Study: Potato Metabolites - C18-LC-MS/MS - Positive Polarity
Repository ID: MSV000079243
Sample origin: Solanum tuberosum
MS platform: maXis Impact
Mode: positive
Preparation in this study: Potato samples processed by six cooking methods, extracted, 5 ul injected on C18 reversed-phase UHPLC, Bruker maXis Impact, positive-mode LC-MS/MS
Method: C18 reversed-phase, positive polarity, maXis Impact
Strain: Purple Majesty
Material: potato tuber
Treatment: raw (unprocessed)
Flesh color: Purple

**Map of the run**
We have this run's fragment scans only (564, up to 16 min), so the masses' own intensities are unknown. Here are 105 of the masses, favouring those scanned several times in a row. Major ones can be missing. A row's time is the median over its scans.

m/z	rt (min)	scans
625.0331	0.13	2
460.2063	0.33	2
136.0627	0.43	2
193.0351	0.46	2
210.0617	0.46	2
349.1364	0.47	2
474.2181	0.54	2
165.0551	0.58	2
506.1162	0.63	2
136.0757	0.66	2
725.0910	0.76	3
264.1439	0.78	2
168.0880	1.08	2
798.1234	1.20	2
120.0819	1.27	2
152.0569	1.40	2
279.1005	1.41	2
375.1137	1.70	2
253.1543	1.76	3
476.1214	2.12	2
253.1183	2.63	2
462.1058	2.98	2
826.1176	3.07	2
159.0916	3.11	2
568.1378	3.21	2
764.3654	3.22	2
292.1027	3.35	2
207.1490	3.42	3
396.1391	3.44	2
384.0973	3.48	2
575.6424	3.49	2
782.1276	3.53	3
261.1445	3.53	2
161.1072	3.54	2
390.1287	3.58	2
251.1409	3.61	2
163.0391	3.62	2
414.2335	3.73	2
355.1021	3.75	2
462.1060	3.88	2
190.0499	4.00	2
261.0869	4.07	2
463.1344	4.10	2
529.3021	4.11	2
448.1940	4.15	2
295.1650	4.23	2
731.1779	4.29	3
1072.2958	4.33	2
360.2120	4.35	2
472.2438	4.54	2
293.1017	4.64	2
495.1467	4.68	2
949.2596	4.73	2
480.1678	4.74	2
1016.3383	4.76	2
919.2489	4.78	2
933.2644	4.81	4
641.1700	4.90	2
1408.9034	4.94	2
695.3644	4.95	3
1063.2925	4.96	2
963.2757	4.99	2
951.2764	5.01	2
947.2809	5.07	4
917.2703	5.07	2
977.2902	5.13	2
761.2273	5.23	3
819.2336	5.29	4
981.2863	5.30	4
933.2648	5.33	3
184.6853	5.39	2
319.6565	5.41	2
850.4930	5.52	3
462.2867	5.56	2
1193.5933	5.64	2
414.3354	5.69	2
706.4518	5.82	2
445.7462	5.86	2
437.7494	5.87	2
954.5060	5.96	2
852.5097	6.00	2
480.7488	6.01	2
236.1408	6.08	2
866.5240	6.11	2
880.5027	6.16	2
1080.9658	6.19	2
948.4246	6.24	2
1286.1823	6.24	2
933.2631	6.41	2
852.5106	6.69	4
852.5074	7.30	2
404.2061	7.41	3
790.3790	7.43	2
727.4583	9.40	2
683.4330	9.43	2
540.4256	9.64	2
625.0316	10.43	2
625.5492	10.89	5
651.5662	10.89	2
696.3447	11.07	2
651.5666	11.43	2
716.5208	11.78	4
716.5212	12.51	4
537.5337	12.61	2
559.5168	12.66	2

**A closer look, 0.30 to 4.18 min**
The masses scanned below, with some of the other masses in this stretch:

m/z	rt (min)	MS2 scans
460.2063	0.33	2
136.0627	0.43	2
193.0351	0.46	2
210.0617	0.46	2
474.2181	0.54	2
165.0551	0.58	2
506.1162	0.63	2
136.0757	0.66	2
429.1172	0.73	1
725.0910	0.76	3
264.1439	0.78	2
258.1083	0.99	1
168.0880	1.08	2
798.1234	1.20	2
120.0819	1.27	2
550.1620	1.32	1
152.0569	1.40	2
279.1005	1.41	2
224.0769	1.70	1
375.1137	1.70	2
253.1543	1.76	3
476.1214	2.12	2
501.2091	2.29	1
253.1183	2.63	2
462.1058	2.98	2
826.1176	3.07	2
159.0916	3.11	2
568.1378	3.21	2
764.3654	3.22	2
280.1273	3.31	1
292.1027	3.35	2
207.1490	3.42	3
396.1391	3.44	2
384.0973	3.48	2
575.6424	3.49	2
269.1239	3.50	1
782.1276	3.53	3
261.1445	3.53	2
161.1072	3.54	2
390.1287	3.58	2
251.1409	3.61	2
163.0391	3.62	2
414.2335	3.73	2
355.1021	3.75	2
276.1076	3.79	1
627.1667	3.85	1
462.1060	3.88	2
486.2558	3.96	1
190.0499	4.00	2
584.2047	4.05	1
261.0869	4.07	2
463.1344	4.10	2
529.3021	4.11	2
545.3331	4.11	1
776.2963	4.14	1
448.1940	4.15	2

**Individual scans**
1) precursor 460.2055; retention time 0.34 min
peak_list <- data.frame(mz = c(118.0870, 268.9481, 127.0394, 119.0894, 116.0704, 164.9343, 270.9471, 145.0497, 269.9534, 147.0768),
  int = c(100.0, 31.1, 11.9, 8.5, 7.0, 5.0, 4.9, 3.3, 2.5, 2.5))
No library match. Formula: undetermined. Low-mass fragments fit 127.0394 C6H7O3+, 118.0870 C5H12NO2+, 116.0704 C5H10NO2+.

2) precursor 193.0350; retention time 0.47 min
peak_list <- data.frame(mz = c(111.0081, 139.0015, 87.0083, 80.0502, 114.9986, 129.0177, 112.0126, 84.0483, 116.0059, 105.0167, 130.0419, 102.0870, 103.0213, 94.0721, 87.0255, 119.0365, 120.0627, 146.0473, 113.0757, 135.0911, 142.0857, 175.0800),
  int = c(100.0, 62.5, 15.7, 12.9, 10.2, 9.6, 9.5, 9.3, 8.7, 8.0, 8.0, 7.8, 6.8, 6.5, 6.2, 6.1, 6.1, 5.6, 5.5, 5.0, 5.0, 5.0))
Likely Citric acid, O=C(O)CC(O)(CC(=O)O)C(=O)O (C6H8O7, [M+H]+). Confidence 0.80. Class: Carboxylic acids and derivatives. This scan alone may not settle the call.
Chance of each structure for C6H8O7 [M+H]+: Citric acid, O=C(O)CC(O)(CC(=O)O)C(=O)O: 0.80; other: 0.20

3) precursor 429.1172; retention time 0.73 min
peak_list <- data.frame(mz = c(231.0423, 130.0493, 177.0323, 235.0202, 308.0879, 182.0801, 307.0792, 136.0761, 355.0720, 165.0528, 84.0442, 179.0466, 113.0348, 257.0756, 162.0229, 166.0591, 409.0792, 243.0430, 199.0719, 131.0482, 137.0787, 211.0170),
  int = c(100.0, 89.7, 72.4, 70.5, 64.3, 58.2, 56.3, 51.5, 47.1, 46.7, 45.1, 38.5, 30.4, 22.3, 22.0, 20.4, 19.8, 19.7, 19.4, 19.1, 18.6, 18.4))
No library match. Formula: undetermined. Low-mass fragments fit 136.0761 C8H10NO+, 130.0493 C5H8NO3+, 84.0442 C4H6NO+.

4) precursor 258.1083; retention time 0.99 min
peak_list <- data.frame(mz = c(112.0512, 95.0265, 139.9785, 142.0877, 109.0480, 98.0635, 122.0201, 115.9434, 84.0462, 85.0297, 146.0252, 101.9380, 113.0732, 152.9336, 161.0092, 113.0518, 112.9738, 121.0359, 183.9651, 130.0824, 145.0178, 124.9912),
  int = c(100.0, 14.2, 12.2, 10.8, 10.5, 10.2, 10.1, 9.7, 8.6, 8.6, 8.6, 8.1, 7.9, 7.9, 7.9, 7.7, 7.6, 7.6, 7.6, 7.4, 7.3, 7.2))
Tentative composition C10H16N3O5+. Confidence 0.66.

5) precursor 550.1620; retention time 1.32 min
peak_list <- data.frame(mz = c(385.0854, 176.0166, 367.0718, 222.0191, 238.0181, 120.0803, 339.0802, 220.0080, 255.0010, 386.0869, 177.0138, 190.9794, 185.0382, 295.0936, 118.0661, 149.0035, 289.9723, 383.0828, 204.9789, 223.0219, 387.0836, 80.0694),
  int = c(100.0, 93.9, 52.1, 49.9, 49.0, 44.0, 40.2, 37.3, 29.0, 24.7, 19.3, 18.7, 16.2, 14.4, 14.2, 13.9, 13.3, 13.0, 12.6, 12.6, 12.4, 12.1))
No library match. Formula: undetermined. Low-mass fragments fit 120.0803 C8H10N+, 118.0661 C8H8N+.

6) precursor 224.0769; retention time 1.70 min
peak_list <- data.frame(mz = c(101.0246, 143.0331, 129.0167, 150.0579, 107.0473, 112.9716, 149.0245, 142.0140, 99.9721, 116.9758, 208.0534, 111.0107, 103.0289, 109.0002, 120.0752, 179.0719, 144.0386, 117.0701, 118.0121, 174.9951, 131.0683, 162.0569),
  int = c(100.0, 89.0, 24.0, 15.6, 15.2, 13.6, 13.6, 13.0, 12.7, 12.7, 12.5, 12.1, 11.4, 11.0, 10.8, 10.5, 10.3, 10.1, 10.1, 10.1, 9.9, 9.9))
Tentative composition C7H14NO7+.

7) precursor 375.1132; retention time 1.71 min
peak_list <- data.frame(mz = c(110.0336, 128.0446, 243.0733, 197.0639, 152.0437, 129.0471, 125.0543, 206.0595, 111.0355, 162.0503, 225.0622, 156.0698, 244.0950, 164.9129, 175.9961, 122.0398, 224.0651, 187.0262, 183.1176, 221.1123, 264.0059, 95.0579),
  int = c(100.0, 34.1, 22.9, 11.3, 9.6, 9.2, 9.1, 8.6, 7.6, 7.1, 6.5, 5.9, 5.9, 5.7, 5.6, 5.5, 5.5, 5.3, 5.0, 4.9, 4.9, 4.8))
Fragment formulas: 243.0733 C8H11N4O5+, 128.0446 C4H6N3O2+. Tentative composition C13H19N4O9+.

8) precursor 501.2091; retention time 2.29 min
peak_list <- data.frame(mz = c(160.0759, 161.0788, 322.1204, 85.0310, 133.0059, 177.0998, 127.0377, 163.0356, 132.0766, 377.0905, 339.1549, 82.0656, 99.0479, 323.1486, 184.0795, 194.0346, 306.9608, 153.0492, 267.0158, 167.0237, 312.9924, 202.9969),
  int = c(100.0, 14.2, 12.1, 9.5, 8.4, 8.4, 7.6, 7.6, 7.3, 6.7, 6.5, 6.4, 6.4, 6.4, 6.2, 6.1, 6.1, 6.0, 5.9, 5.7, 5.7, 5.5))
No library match. Formula: undetermined. Low-mass fragments fit 82.0656 C5H8N+.

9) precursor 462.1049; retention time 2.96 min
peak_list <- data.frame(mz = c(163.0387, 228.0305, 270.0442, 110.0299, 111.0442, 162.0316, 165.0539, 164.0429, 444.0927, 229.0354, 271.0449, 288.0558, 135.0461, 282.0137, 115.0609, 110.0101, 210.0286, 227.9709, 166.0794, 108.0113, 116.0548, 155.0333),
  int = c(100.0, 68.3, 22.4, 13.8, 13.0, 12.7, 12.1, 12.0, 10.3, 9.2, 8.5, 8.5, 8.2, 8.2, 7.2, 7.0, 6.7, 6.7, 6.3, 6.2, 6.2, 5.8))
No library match. Tentative formulas, best first: C19H20ClF3N3O5+ 0.18. Mass differences fit H2O to 444.0927.

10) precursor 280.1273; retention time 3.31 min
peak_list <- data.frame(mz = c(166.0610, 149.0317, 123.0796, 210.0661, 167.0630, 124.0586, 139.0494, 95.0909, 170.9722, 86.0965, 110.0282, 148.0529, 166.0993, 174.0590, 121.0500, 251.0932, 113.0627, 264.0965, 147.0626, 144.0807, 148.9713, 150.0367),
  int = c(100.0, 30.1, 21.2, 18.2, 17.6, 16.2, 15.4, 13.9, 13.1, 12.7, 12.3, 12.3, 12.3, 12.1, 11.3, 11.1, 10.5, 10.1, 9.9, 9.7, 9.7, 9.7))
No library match. Formula: undetermined. Low-mass fragments fit 144.0807 C10H10N+, 139.0494 C6H7N2O2+, 86.0965 C5H12N+.

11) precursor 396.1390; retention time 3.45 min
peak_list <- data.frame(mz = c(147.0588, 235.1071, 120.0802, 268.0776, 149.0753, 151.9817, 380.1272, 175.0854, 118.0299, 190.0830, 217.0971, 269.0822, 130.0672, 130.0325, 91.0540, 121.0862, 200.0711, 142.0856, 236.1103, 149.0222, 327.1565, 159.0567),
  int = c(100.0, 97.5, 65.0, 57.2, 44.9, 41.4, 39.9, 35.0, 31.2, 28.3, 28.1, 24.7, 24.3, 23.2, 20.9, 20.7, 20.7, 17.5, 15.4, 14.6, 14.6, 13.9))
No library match. Formula: undetermined. Low-mass fragments fit 120.0802 C8H10N+, 91.0540 C7H7+.

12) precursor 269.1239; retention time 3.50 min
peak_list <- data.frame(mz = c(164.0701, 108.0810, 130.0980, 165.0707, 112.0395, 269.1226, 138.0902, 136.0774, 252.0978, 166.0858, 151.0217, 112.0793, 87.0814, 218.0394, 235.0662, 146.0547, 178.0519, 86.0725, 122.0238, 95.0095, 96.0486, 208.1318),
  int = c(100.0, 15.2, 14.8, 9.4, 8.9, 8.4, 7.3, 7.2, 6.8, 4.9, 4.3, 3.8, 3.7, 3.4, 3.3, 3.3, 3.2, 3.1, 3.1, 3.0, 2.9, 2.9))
Fragments: 164.0701 C9H10NO2+, 108.0810 C7H10N+. Ion C11H17N4O4+, likely [M+H]+ of C11H16N4O4; structure open. Confidence 0.89. Class: Carboxylic acids and derivatives.

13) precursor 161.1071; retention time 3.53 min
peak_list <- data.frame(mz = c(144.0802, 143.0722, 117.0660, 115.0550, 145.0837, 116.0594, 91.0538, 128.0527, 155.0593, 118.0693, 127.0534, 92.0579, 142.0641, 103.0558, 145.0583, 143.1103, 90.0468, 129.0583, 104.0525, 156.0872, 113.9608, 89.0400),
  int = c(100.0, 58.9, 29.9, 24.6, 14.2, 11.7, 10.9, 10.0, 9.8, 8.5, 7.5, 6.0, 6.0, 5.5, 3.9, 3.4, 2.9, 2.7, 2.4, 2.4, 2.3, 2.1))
Likely Tryptamine, NCCc1c[nH]c2ccccc12 (C10H12N2, [M+H]+). Confidence 0.82. Class: Indoles and derivatives.
Chance of each structure for C10H12N2 [M+H]+: Tryptamine, NCCc1c[nH]c2ccccc12: 0.82; other: 0.18

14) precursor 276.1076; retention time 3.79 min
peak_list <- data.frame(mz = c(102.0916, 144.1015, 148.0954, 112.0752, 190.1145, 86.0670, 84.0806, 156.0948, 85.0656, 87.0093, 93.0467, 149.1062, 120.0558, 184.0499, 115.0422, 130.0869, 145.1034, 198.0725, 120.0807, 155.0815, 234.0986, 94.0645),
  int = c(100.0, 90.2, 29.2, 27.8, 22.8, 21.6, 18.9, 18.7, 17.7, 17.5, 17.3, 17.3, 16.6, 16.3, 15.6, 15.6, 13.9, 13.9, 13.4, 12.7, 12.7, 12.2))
Assigned product ions: 144.1015 C7H14NO2+, 130.0869 C6H12NO2+, 112.0752 C6H10NO+, 102.0916 C5H12NO+, 85.0656 C5H9O+, 84.0806 C5H10N+. Tentative composition C11H18NO7+. Confidence 0.55.

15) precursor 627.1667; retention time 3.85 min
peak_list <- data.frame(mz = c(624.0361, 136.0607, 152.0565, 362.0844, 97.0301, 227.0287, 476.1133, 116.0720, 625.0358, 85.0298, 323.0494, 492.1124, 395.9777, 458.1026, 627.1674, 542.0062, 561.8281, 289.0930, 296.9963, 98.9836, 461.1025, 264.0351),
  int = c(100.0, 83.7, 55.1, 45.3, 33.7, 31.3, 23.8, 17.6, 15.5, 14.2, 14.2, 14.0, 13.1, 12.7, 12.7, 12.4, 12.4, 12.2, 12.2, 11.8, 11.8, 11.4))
Fragments: 152.0565 C5H6N5O+, 98.9836 H4O4P+. Tentative composition C21H28N10O11P+. Confidence 0.60. Class: Purine nucleotides.
Chance of each structure for C21H27N10O11P [M+H]+: COC1C(CO)OC(n2cnc3c(=O)[nH]c(N)nc32)C1OP(=O)(O)OCC1OC(n2cnc3c(N)ncnc32)C(O)C1O: 0.22; CCOC1C(COP(=O)(O)OC2C(O)C(O)OC2n2cnc3c(=O)[nH]c(N)nc32)OC(n2cnc3c(N)ncnc32)C1O: 0.08; CCOC1C(COP(=O)(O)OC2C(O)C(O)OC2n2cnc3c(=O)[nH]c(N)nc32)OC(n2cnc3cnc(N)nc32)C1O: 0.05; CCOC1C(COP(=O)(O)OC2C(O)OC(n3cnc4c(=O)[nH]c(N)nc43)C2O)OC(n2cnc3c(N)ncnc32)C1O: 0.05; Nc1nc2c(ncn2C2OC(CCO)C(O)C2OP(=O)(O)OCC2OC(n3cnc4c(N)ncnc43)C(O)C2O)c(=O)[nH]1: 0.04; other: 0.56

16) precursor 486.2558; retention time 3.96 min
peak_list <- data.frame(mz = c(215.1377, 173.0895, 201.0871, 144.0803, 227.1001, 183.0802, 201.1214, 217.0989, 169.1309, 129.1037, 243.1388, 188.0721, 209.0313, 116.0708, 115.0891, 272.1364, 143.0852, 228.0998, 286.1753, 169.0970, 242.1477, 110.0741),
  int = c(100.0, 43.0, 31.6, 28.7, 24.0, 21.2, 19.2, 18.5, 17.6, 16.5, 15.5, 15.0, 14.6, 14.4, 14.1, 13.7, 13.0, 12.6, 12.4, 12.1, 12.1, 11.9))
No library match. Formula: undetermined. Low-mass fragments fit 144.0803 C10H10N+, 143.0852 C11H11+, 116.0708 C5H10NO2+.

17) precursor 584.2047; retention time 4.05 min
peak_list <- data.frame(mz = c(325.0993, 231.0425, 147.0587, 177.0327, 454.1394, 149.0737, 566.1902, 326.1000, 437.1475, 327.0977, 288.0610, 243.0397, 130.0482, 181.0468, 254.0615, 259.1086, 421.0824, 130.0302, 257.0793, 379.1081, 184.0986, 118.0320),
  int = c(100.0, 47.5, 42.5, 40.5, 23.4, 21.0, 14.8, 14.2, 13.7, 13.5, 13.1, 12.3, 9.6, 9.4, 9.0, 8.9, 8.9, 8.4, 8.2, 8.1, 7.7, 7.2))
Assigned ions: 181.0468 C5H13N2OS2+, 149.0737 C5H13N2OS+, 147.0587 C5H11N2OS+. Tentative composition C21H38N5O10S2+. Confidence 0.52.

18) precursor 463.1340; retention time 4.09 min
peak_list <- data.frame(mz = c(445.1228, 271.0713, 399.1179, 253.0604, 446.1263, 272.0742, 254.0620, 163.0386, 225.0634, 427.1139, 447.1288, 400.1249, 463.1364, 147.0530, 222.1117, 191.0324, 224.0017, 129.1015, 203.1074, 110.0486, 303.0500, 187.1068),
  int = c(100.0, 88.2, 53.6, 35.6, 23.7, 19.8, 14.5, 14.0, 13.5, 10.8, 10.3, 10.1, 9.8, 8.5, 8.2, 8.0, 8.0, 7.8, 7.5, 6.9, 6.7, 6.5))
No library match. Tentative formulas, best first: C16H28KN2O11+ 0.11. Mass differences fit H2O to 445.1228, 2 H2O to 427.1139, CH2O2 + H2O to 399.1179.

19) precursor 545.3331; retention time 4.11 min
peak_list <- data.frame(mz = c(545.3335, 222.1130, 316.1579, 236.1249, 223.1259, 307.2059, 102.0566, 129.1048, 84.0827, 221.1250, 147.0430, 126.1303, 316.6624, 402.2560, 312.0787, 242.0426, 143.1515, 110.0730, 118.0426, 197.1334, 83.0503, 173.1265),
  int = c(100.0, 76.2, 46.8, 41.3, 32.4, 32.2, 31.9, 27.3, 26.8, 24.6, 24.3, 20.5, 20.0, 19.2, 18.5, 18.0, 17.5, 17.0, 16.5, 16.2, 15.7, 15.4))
The ion is C29H45N4O6+. This scan alone may not settle the call.

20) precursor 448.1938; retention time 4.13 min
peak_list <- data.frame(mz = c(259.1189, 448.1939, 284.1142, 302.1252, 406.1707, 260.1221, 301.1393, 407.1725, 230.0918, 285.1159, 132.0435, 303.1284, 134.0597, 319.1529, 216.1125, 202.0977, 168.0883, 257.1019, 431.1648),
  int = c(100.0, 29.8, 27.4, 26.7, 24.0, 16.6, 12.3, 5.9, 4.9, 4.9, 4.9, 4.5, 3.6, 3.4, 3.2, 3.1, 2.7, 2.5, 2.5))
Fragments: 406.1707 C18H24N5O6+, 302.1252 C14H16N5O3+. Tentatively NC1=NC2NCC(CNc3ccc(C(=O)NC(CCC(=O)O)C(=O)O)cc3)NC2C(=O)N1 (C19H25N7O6, [M+H]+). Confidence 0.58. Class: Carboxylic acids and derivatives.
Chance of each structure for C19H25N7O6 [M+H]+: NC1=NC2NCC(CNc3ccc(C(=O)NC(CCC(=O)O)C(=O)O)cc3)NC2C(=O)N1: 0.58; other: 0.42

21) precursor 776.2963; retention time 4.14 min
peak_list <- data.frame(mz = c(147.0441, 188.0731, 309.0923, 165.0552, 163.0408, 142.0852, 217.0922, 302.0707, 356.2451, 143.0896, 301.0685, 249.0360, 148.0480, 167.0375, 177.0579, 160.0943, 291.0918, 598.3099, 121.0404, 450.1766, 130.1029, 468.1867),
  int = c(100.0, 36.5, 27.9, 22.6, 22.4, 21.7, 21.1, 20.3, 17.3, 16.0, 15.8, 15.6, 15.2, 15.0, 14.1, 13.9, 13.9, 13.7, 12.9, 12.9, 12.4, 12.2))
Fragments: 309.0923 C22H13O2+, 302.0707 C8H16NO11+, 165.0552 C9H9O3+, 147.0441 C9H7O2+. Tentative composition C34H50NO19+. Confidence 0.55.

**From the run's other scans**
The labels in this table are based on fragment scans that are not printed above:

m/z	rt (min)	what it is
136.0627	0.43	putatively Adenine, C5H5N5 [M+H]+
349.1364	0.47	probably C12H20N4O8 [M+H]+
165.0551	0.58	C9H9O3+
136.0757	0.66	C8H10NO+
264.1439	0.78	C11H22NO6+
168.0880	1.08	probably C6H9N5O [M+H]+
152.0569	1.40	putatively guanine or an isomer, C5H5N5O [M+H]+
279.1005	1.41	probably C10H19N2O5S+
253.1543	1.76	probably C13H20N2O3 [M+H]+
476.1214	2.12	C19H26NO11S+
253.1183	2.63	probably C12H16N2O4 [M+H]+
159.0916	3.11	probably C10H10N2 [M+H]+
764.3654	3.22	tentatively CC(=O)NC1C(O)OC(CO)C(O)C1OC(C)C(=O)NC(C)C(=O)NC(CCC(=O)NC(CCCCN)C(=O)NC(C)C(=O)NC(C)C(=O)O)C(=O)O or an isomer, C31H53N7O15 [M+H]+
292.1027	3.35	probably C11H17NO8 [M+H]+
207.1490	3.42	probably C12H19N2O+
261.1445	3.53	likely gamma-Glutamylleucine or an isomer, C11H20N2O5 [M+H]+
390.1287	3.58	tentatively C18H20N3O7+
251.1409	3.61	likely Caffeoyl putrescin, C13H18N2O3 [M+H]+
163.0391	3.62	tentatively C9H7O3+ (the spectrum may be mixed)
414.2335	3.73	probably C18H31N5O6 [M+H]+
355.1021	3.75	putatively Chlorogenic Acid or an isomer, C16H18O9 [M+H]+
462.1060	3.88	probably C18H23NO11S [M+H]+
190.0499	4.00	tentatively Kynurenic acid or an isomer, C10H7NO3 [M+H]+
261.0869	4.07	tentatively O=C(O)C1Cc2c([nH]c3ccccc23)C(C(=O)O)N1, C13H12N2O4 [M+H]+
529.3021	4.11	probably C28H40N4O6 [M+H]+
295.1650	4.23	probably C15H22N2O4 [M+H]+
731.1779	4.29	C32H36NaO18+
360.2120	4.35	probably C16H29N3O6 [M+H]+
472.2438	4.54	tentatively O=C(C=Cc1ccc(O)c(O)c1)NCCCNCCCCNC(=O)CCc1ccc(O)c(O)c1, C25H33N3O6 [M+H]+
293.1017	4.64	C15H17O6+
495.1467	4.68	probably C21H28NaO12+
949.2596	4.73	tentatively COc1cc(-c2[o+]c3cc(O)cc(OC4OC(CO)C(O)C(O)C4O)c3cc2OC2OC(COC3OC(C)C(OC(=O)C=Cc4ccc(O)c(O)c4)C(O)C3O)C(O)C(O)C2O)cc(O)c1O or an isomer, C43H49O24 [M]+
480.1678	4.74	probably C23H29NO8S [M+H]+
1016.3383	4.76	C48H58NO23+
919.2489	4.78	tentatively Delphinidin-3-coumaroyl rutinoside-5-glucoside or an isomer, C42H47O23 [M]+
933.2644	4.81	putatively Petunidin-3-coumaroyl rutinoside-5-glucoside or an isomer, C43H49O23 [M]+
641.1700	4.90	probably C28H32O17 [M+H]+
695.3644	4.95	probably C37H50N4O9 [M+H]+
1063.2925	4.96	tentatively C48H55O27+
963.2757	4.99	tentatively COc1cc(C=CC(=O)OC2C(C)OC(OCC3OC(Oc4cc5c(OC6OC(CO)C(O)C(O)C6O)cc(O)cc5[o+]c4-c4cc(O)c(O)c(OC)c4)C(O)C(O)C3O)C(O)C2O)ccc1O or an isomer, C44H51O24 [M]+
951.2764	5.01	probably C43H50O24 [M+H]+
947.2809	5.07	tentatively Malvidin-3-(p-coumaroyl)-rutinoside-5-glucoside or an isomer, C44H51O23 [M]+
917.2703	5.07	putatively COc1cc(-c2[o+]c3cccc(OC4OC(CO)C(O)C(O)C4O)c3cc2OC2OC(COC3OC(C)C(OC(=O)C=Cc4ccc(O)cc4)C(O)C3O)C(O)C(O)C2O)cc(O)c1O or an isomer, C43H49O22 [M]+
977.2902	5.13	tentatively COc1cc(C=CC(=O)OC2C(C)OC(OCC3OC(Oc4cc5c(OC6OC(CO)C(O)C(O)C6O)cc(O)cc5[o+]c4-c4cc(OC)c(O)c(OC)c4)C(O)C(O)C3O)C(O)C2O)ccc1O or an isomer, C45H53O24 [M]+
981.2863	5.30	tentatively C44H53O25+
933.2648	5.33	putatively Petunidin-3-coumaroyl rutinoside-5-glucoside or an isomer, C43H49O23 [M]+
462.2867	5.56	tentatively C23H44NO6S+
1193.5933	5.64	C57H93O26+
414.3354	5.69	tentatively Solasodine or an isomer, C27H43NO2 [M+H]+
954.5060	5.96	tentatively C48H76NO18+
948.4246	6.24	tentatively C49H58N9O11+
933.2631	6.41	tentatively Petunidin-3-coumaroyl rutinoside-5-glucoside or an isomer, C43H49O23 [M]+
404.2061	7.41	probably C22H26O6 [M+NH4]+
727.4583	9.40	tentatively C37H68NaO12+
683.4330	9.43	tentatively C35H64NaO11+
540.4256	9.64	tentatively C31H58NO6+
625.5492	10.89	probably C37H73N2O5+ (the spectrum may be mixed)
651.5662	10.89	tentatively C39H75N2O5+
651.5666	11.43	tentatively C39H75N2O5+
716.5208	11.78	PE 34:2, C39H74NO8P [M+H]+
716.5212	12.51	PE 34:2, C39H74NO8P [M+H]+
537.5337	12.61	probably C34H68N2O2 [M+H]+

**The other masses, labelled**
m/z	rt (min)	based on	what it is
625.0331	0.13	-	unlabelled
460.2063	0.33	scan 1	unlabelled
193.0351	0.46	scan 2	likely Citric acid, C6H8O7 [M+H]+
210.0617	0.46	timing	probably [M+NH4]+ of the molecule that gives 193.0351 (likely Citric acid)
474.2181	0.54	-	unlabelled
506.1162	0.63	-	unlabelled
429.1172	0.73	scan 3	unlabelled
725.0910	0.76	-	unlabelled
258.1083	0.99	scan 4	tentatively C10H16N3O5+
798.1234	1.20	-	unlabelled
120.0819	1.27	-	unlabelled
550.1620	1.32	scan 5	unlabelled
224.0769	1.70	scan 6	tentatively C7H14NO7+
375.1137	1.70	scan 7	tentatively C13H19N4O9+
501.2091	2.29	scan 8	unlabelled
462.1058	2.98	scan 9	unlabelled
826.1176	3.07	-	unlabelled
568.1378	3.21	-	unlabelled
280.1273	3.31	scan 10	unlabelled
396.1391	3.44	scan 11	unlabelled
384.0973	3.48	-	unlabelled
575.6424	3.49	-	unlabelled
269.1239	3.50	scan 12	probably C11H16N4O4 [M+H]+
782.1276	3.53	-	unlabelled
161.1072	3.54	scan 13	likely Tryptamine, C10H12N2 [M+H]+
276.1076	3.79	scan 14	tentatively C11H18NO7+
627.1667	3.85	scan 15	tentatively C21H28N10O11P+
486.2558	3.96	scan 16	unlabelled
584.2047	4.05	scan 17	tentatively C21H38N5O10S2+
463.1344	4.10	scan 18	unlabelled
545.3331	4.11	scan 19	probably C29H45N4O6+
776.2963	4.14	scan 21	tentatively C34H50NO19+
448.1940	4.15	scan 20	tentatively NC1=NC2NCC(CNc3ccc(C(=O)NC(CCC(=O)O)C(=O)O)cc3)NC2C(=O)N1, C19H25N7O6 [M+H]+
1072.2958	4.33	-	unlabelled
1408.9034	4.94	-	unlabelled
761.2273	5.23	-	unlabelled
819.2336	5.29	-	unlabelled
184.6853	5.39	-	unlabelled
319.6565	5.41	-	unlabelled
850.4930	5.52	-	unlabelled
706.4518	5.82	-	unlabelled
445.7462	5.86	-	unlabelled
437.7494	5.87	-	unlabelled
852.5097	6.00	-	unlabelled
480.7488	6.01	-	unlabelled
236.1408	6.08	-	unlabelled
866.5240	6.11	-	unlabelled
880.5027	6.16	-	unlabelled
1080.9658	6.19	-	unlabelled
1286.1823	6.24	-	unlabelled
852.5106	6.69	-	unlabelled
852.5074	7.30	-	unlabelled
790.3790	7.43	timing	probably [2M+NH4]+ of the molecule that gives 404.2061 (C22H26O6)
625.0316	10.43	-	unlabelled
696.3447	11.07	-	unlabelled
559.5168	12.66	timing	probably [M+Na]+ of the molecule that gives 537.5337 (C34H68N2O2)

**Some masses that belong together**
- At 0.46 min, 2 masses probably come from one molecule, likely Citric acid (C6H8O7): 193.0351 [M+H]+ and 210.0617 [M+NH4]+.
- At 7.41 min, 2 masses probably come from one molecule, C22H26O6: 404.2061 [M+NH4]+ and 790.3790 [2M+NH4]+.
- At 12.61 min, 2 masses probably come from one molecule, C34H68N2O2: 537.5337 [M+H]+ and 559.5168 [M+Na]+.